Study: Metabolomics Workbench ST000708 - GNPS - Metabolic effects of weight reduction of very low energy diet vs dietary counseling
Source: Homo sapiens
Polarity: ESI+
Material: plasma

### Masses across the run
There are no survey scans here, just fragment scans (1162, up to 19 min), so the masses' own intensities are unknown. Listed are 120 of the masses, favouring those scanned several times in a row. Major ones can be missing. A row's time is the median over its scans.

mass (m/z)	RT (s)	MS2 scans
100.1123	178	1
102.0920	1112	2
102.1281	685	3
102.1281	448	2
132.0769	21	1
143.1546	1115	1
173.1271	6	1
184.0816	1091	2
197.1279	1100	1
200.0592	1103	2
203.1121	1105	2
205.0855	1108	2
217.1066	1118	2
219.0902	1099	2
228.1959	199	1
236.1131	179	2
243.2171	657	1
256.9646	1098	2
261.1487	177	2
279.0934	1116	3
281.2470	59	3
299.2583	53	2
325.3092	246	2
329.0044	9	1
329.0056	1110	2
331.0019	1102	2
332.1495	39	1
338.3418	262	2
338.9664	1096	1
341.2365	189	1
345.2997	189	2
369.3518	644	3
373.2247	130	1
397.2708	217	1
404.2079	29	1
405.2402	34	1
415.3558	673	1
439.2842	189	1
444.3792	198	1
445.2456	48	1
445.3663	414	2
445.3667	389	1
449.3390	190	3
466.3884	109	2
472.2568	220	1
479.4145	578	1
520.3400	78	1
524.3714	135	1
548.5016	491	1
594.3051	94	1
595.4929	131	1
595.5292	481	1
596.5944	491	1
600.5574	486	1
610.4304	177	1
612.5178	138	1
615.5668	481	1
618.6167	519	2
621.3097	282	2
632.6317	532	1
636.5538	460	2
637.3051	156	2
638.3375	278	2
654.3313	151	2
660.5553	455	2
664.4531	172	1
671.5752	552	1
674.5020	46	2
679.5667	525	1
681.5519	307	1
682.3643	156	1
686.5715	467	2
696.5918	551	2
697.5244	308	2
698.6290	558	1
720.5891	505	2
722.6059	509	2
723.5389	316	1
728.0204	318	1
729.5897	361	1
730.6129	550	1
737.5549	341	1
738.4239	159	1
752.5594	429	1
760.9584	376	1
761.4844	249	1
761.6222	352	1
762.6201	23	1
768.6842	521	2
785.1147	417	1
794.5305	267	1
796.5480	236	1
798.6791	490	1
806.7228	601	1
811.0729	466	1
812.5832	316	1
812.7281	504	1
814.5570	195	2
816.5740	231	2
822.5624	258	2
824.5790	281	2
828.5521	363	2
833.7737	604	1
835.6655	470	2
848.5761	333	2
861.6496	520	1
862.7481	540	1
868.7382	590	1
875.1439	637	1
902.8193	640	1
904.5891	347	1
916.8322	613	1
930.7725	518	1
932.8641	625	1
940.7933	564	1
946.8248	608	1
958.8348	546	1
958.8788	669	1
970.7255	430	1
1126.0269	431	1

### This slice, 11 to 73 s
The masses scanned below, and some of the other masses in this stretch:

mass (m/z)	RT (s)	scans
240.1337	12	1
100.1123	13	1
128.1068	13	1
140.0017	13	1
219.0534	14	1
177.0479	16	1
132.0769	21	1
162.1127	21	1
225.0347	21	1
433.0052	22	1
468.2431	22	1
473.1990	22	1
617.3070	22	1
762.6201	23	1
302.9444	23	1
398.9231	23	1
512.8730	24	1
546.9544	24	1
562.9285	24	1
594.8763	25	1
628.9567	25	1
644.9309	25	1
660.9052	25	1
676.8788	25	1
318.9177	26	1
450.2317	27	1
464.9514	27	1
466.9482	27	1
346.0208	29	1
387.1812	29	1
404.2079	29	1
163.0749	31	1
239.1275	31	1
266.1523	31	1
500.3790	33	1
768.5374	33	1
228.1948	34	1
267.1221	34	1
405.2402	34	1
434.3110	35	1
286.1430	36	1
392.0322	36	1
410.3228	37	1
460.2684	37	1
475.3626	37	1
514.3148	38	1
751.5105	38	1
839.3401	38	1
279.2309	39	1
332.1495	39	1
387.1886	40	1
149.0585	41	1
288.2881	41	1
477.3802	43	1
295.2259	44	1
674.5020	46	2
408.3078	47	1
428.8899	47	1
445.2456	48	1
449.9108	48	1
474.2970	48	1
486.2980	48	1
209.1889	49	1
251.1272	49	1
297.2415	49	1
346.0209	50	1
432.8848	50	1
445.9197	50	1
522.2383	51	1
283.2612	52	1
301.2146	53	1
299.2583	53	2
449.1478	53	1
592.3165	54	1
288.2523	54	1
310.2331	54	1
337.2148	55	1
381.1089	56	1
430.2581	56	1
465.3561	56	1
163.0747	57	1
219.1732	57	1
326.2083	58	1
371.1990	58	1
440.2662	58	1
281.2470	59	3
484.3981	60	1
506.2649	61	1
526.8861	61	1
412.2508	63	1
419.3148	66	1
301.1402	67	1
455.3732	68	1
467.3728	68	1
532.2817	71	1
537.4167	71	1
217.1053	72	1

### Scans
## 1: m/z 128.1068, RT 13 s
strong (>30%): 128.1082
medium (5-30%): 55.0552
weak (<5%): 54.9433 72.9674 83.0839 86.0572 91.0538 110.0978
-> By mass alone: 55.0552 C4H7+. Candidate ion formulas, none certain: C7H14NO+ 0.56. If right, neutral C7H13NO, [M+H]+. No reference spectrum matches.

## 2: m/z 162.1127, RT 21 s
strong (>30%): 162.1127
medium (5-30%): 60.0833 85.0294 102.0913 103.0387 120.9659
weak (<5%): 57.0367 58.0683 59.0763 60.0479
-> The ion is C7H16NO3+. (p = 1.00). Class: Organonitrogen compounds.
Fragment ions: 85.0294 C4H5O2+; 102.0913 C5H12NO+ (loss of C2H4O2); 103.0387 C4H7O3+ (loss of C3H9N); 162.1127 precursor

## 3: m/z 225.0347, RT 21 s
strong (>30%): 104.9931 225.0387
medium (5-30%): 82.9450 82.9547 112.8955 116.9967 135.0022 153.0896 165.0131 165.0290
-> Mass differences fit C2H4O2 to 165.0131. Candidate ion formulas, none certain: C5H9N2O8+ 0.64; C7H14O4PS+ 0.08. If right, neutral C5H8N2O8, [M+H]+. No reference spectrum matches.

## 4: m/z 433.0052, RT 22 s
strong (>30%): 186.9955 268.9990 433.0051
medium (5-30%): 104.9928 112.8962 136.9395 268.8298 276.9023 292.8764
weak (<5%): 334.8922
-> Probably not a sample metabolite as such: salt cluster ion, C10H15O10Na6+. (p = 0.83)

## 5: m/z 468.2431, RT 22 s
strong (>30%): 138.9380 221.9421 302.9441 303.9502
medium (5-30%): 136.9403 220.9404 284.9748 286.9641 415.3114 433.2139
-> Tentative composition C20H38NO11+. A better scan would help confirm this. Much of the strong signal is not assigned to this ion.

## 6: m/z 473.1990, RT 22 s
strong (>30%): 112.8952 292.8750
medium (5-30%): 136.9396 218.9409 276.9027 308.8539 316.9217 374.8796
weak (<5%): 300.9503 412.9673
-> Tentative composition C20H34NaO11+. Another ion of the same compound would help confirm this.

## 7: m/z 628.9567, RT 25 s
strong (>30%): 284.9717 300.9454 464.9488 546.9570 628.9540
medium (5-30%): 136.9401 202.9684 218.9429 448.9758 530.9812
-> Likely inorganic or metal-containing ion. (p = 0.80)

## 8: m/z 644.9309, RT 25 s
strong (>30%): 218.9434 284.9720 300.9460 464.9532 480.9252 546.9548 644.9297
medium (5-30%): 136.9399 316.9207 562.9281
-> Likely inorganic or metal-containing ion. (p = 0.80)

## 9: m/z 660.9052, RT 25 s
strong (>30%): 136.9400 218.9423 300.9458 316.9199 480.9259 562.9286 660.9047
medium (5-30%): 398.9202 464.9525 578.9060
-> Likely inorganic or metal-containing ion. (p = 0.80)

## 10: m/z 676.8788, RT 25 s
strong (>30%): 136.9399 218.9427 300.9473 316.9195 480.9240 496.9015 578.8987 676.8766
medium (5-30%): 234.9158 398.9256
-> Likely inorganic or metal-containing ion. (p = 0.80)

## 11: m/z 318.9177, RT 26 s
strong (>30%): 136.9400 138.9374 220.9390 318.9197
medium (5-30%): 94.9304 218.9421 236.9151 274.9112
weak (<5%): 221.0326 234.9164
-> Likely inorganic or metal-containing ion. (p = 0.80)

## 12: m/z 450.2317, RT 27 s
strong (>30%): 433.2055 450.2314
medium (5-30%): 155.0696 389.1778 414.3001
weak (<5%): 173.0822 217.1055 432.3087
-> [M+NH4]+ of C20H32O10, probably 1,4,7,14,17,20-hexaoxacyclohexacosane-8,13,21,26-tetrone, O=C1CCCCC(=O)OCCOCCOC(=O)CCCCC(=O)OCCOCCO1. (p = 0.74).
Possible structures for C20H32O10 [M+NH4]+ (probability): 1,4,7,14,17,20-hexaoxacyclohexacosane-8,13,21,26-tetrone, O=C1CCCCC(=O)OCCOCCOC(=O)CCCCC(=O)OCCOCCO1 (0.74); none of these (0.26)
Fragment ions: 155.0696 C8H11O3+; 389.1778 C18H29O9+ (loss of C2H7NO); 433.2055 C20H33O10+ (loss of NH3); 450.2314 precursor

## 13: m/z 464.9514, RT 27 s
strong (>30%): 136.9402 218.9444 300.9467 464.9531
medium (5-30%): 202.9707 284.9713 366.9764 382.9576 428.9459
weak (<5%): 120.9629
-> Likely inorganic or metal-containing ion. (p = 0.80)

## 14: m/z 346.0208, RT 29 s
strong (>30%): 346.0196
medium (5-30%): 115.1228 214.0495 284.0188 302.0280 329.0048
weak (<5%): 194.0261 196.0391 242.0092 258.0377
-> By mass alone: 115.1228 C6H15N2+. No confident formula. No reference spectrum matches.

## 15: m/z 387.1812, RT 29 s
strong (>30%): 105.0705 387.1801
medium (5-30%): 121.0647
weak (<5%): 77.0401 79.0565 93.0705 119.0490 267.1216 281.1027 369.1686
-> Likely formula C22H26O6 ([M+H]+, ion C22H27O6+). (p = 0.91).
Possible structures for C22H26O6 [M+H]+ (probability): Cc1ccc(C2OC3COC(c4ccc(C)cc4)OC3C(C(O)CO)O2)cc1 (0.51); Cc1ccc(C2OCC(C3OC(c4ccc(C)cc4)OC3C(O)CO)O2)cc1 (0.05); Cc1ccc(C2OCC(C(O)C(O)C3COC(c4ccc(C)cc4)O3)O2)cc1 (0.04); none of these (0.40)
Fragment ions: 105.0705 C8H9+; 121.0647 C8H9O+; 387.1801 precursor

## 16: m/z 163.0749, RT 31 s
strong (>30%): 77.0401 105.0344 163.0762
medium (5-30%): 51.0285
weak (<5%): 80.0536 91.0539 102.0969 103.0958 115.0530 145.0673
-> Tentative composition C10H11O2+. May be an in-source fragment. (p = 0.90).
Fragment ions: 91.0539 C7H7+ (loss of C3H4O2); 105.0344 C7H5O+ (loss of C3H6O); 163.0762 precursor

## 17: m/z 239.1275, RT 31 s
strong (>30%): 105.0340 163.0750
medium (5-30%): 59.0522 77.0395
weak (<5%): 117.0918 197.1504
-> Likely formula C13H18O4 ([M+H]+, ion C13H19O4+). (p = 0.97).
Fragment ions: 77.0395 C6H5+; 105.0340 C7H5O+; 163.0750 C10H11O2+ (loss of C3H8O2)

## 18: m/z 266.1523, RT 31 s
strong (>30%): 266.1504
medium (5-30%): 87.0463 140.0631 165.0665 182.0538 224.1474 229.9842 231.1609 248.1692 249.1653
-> No confident formula. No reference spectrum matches.

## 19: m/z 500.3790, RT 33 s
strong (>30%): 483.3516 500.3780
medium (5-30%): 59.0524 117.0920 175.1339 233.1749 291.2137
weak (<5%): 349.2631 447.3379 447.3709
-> Tentatively PPG (8), CC(O)COC(C)COC(C)COC(C)COC(C)COC(C)COC(C)COC(C)CO or a related isomer (C24H50O9, [M+NH4]+). (p = 0.67).
Possible structures for C24H50O9 [M+NH4]+ (probability): PPG (8), CC(O)COC(C)COC(C)COC(C)COC(C)COC(C)COC(C)COC(C)CO (0.19); CC(O)COC(C)COC(C)COC(C)COCC(C)OCC(C)OCC(C)OCC(C)O (0.07); OCCCOCCCOCCCOCCCOCCCOCCCOCCCOCCCO (0.06); none of these (0.68)
Fragment ions: 117.0920 C6H13O2+; 175.1339 C9H19O3+; 233.1749 C12H25O4+; 483.3516 C24H51O9+ (loss of NH3); 500.3780 precursor

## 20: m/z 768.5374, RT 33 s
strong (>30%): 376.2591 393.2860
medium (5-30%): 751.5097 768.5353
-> [2M+NH4]+ of C21H33N3O3; best candidate, uncertain: CC(C)(C)C(=O)Nc1cc(NC(=O)C(C)(C)C)cc(NC(=O)C(C)(C)C)c1. (p = 0.51). Class: Benzene and substituted derivatives. Another ion of the same compound would help confirm this.
Fragment ions: 376.2591 C21H34N3O3+; 393.2860 C21H37N4O3+; 751.5097 C42H67N6O6+ (loss of NH3); 768.5353 precursor

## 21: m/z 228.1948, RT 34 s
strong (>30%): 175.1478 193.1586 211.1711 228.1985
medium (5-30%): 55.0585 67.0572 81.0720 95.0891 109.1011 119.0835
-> Mass differences fit H2O + NH3 to 193.1586. By mass alone: 109.1011 C8H13+. No confident formula. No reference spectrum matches.

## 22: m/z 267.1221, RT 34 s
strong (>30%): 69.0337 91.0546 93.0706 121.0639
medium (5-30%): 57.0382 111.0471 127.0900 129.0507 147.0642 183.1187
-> Mass differences fit C6H10O4 to 121.0639. Candidate ion formulas, none certain: C14H19O5+ 0.68. If right, neutral C14H18O5, [M+H]+. Assuming C14H19O5+: assigned product ions: 147.0642 C6H11O4+, 121.0639 C8H9O+, 93.0706 C7H9+, 91.0546 C7H7+, 69.0337 C4H5O+. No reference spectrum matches.

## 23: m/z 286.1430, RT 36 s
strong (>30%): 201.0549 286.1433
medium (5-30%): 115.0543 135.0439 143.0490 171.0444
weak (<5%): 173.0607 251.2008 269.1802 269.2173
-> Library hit: Piperine; C17H19NO3; [M+H]+; O=C(C=CC=Cc1ccc2c(c1)OCO2)N1CCCCC1.
Fragment ions: 115.0543 C9H7+; 135.0439 C8H7O2+; 143.0490 C10H7O+; 171.0444 C11H7O2+; 173.0607 C11H9O2+ (piece *C=CC=Cc1ccc2c(c1)OCO2); 201.0549 C12H9O3+ (piece *C(=O)C=CC=Cc1ccc2c(c1)OCO2); 286.1433 precursor

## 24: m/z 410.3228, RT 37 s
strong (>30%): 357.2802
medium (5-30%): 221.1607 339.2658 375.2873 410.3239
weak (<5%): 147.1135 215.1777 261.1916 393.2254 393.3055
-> [M+NH4]+ of C24H40O4: ChenoDeoxyCholic acid, CC(CCC(=O)O)C1CCC2C3C(O)CC4CC(O)CCC4(C)C3CCC12C, or an isomer much like it. (p = 0.92).
Fragment ions: 339.2658 C24H35O+; 357.2802 C24H37O2+ (loss of 2 H2O + NH3); 375.2873 C24H39O3+ (loss of H2O + NH3); 410.3239 precursor

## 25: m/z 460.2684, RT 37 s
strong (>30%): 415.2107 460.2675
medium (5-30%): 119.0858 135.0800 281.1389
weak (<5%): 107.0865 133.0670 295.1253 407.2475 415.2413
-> Tentative composition C26H38NO6+. (p = 0.59).
Fragment ions: 107.0865 C8H11+; 119.0858 C9H11+; 135.0800 C9H11O+; 281.1389 C15H21O5+; 415.2107 C24H31O6+ (loss of C2H7N); 460.2675 precursor

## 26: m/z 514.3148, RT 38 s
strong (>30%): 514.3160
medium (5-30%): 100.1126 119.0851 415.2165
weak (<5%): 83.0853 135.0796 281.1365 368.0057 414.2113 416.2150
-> By mass alone: 119.0851 C9H11+, 100.1126 C6H14N+, 83.0853 C6H11+. Candidate ion formulas, none certain: C30H44NO6+ 0.31. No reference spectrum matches.

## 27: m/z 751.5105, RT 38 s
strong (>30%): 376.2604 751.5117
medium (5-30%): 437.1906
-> Appears at about the same time as scan 20, and the two masses fit one molecule, C21H33N3O3, as [2M+NH4]+ there and [2M+H]+ here. So this ion is probably C42H67N6O6+.
Fragment ions: 376.2604 C21H34N3O3+; 437.1906 C22H25N6O4+; 751.5117 precursor

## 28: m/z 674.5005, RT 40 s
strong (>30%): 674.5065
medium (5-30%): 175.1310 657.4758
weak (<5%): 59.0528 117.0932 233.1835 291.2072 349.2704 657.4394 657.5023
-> Tentative composition C33H72NO12+. A better scan would help confirm this.

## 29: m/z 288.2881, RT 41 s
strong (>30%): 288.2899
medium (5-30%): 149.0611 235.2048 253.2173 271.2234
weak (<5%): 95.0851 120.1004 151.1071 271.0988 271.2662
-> Tentative composition C17H38NO2+. A better scan would help confirm this.

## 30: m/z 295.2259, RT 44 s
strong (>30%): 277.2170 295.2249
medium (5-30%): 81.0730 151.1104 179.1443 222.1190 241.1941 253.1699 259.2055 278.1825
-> Likely formula C18H30O3 ([M+H]+, ion C18H31O3+). (p = 0.91).
Fragment ions: 241.1941 C18H25+ (loss of 3 H2O); 259.2055 C18H27O+ (loss of 2 H2O); 277.2170 C18H29O2+ (loss of H2O); 295.2249 precursor

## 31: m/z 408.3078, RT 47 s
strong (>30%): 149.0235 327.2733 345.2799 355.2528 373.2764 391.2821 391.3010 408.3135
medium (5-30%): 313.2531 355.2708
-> Mass differences fit NH3 to 391.2821. No confident formula. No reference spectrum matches.

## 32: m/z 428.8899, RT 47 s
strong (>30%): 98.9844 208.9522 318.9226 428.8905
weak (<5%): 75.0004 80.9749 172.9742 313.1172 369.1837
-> The ion is C9H16Cl6O4P+.

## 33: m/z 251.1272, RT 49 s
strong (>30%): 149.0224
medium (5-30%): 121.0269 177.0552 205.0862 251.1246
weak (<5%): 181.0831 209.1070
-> Likely formula C14H18O4 ([M+H]+, ion C14H19O4+). (p = 0.97).
Possible structures for C14H18O4 [M+H]+ (probability): 2-O-butyl 1-O-ethyl benzene-1,2-dicarboxylate, CCCCOC(=O)c1ccccc1C(=O)OCC (0.20); none of these (0.80)
Fragment ions: 149.0224 C8H5O3+; 177.0552 C10H9O3+ (loss of C4H10O); 205.0862 C12H13O3+ (loss of C2H6O)

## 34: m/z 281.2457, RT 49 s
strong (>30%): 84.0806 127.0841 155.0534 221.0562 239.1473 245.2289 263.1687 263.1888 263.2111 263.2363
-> Mass differences fit H2O to 263.2363. No confident formula. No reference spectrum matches.

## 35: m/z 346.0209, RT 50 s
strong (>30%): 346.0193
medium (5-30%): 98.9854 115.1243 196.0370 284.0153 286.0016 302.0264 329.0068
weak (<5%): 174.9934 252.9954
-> Likely metal adduct ion. (p = 0.65)

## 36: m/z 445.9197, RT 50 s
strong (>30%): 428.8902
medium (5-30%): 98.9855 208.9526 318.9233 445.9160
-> [M+NH4]+ of C9H15Cl6O4P, probably Tris(1,3-dichloro-2-propyl) phosphate, O=P(OC(CCl)CCl)(OC(CCl)CCl)OC(CCl)CCl. (p = 0.74).
Possible structures for C9H15Cl6O4P [M+NH4]+ (probability): Tris(1,3-dichloro-2-propyl) phosphate, O=P(OC(CCl)CCl)(OC(CCl)CCl)OC(CCl)CCl (0.74); tris(2,3-dichloropropyl) phosphate, O=P(OCC(Cl)CCl)(OCC(Cl)CCl)OCC(Cl)CCl (0.07); none of these (0.19)
Fragment ions: 208.9526 C3H8Cl2O4P+; 428.8902 C9H16Cl6O4P+ (loss of NH3); 445.9160 precursor

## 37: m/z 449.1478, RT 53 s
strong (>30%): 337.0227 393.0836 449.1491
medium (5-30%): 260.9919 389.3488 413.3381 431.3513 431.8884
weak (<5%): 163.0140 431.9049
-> Mass differences fit C4H8 to 393.0836. No confident formula. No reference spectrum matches.

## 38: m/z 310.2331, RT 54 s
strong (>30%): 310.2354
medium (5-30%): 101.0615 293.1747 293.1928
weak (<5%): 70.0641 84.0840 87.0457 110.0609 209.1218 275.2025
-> Tentative composition C16H33NNaO3+. Another ion of the same compound would help confirm this.

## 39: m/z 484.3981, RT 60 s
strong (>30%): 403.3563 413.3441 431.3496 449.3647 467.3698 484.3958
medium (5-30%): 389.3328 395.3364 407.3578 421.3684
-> Tentative composition C28H54NO5+. (p = 0.69).
Fragment ions: 403.3563 C27H47O2+; 413.3441 C28H45O2+; 421.3684 C27H49O3+ (loss of CH5NO2); 431.3496 C28H47O3+ (loss of 2 H2O + NH3); 449.3647 C28H49O4+ (loss of H2O + NH3); 467.3698 C28H51O5+ (loss of NH3); 484.3958 precursor

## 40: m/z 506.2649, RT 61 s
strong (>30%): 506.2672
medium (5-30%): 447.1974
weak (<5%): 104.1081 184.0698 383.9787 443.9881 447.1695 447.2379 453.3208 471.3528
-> Tentative composition C22H46KNO7P+. Another ion of the same compound would help confirm this.

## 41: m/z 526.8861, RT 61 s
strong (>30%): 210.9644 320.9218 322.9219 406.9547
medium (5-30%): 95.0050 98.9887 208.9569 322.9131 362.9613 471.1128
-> Likely inorganic or metal-containing ion. A better scan would help confirm this. (p = 0.63)

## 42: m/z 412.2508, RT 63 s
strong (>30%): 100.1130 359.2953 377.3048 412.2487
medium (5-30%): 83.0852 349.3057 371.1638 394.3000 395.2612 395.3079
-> By mass alone: 100.1130 C6H14N+, 83.0852 C6H11+. No confident formula. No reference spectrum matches.

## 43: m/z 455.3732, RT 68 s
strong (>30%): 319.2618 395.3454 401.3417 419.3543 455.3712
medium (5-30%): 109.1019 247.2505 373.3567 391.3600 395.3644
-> Mass differences fit 2 H2O to 419.3543, 3 H2O to 401.3417. By mass alone: 109.1019 C8H13+. No confident formula. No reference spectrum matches.

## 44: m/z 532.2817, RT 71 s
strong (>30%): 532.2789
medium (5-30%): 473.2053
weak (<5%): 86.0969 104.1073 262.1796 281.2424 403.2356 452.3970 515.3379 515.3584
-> By mass alone: 104.1073 C5H14NO+, 86.0969 C5H12N+. No confident formula. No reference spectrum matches.

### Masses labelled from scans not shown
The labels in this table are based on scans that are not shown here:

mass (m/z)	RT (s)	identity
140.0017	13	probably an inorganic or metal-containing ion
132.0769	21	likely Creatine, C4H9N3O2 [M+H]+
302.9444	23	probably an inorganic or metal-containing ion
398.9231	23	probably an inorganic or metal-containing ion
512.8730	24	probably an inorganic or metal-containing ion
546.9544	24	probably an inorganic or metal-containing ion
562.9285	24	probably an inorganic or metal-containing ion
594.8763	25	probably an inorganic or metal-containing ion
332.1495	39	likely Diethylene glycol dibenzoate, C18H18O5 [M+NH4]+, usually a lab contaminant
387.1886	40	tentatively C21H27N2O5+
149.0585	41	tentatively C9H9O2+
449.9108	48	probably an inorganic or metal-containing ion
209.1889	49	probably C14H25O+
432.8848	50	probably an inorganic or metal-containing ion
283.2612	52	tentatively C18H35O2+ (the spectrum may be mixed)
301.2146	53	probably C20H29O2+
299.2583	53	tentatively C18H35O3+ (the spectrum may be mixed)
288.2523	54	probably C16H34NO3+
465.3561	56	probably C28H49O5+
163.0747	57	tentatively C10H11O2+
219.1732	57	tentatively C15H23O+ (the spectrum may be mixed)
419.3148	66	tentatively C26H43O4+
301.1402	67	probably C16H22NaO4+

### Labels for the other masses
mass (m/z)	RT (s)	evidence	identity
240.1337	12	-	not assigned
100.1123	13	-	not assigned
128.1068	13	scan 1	not assigned
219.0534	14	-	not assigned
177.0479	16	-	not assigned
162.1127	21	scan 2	C7H16NO3+
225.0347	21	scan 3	not assigned
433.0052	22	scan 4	probably a salt cluster ion
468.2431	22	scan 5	tentatively C20H38NO11+ (the spectrum may be mixed)
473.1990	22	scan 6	tentatively C20H34NaO11+
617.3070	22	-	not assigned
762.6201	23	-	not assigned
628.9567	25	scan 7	probably an inorganic or metal-containing ion
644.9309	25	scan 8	probably an inorganic or metal-containing ion
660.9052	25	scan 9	probably an inorganic or metal-containing ion
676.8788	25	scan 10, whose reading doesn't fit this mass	not assigned
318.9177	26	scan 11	probably an inorganic or metal-containing ion
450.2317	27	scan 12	likely 1,4,7,14,17,20-hexaoxacyclohexacosane-8,13,21,26-tetrone, C20H32O10 [M+NH4]+, usually a lab contaminant
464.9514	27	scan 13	probably an inorganic or metal-containing ion
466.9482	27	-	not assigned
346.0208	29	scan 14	not assigned
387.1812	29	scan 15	probably C22H26O6 [M+H]+
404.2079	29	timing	probably [M+NH4]+ of the molecule that gives 387.1812 (C22H26O6)
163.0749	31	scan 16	tentatively C10H11O2+
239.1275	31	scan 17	probably C13H18O4 [M+H]+
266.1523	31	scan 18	not assigned
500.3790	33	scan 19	tentatively PPG (8) or an isomer, C24H50O9 [M+NH4]+, usually a lab contaminant
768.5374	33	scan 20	tentatively CC(C)(C)C(=O)Nc1cc(NC(=O)C(C)(C)C)cc(NC(=O)C(C)(C)C)c1, C21H33N3O3 [2M+NH4]+, usually a lab contaminant
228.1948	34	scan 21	not assigned
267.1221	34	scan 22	not assigned
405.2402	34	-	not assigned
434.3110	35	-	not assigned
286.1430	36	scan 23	putatively Piperine, C17H19NO3 [M+H]+
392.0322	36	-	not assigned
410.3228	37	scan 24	ChenoDeoxyCholic acid or an isomer, C24H40O4 [M+NH4]+
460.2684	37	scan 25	tentatively C26H38NO6+
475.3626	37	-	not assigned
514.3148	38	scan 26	not assigned
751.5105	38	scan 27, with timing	probably [2M+H]+ of the molecule that gives 768.5374 (C21H33N3O3), usually a lab contaminant
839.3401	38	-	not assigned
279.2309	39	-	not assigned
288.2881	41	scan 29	tentatively C17H38NO2+
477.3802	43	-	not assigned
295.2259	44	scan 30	probably C18H30O3 [M+H]+
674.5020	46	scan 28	tentatively C33H72NO12+
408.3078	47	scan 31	not assigned
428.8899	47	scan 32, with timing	probably [M+H]+ of the molecule that gives 445.9197 (likely Tris(1,3-dichloro-2-propyl) phosphate), usually a lab contaminant
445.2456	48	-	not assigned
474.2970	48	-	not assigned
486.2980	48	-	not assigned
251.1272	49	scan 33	probably C14H18O4 [M+H]+
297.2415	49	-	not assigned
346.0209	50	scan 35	probably a metal adduct ion
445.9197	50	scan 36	likely Tris(1,3-dichloro-2-propyl) phosphate, C9H15Cl6O4P [M+NH4]+, usually a lab contaminant
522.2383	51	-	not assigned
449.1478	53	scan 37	not assigned
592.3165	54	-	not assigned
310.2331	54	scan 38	tentatively C16H33NNaO3+
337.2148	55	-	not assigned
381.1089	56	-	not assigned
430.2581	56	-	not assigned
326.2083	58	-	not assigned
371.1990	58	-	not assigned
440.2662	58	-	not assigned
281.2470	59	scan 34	not assigned
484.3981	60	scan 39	tentatively C28H54NO5+
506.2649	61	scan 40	tentatively C22H46KNO7P+
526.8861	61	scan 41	probably an inorganic or metal-containing ion
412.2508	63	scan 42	not assigned
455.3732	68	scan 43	not assigned
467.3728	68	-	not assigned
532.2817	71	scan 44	not assigned
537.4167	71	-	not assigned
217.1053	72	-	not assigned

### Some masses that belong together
- At 29 s, 2 masses probably come from one molecule, C22H26O6: 387.1812 [M+H]+ and 404.2079 [M+NH4]+.
- At 33 s, 2 masses probably come from one molecule, tentatively CC(C)(C)C(=O)Nc1cc(NC(=O)C(C)(C)C)cc(NC(=O)C(C)(C)C)c1 (C21H33N3O3), usually a lab contaminant: 768.5374 [2M+NH4]+ and 751.5105 [2M+H]+.
- At 50 s, 2 masses probably come from one molecule, likely Tris(1,3-dichloro-2-propyl) phosphate (C9H15Cl6O4P), usually a lab contaminant: 445.9197 [M+NH4]+ and 428.8899 [M+H]+.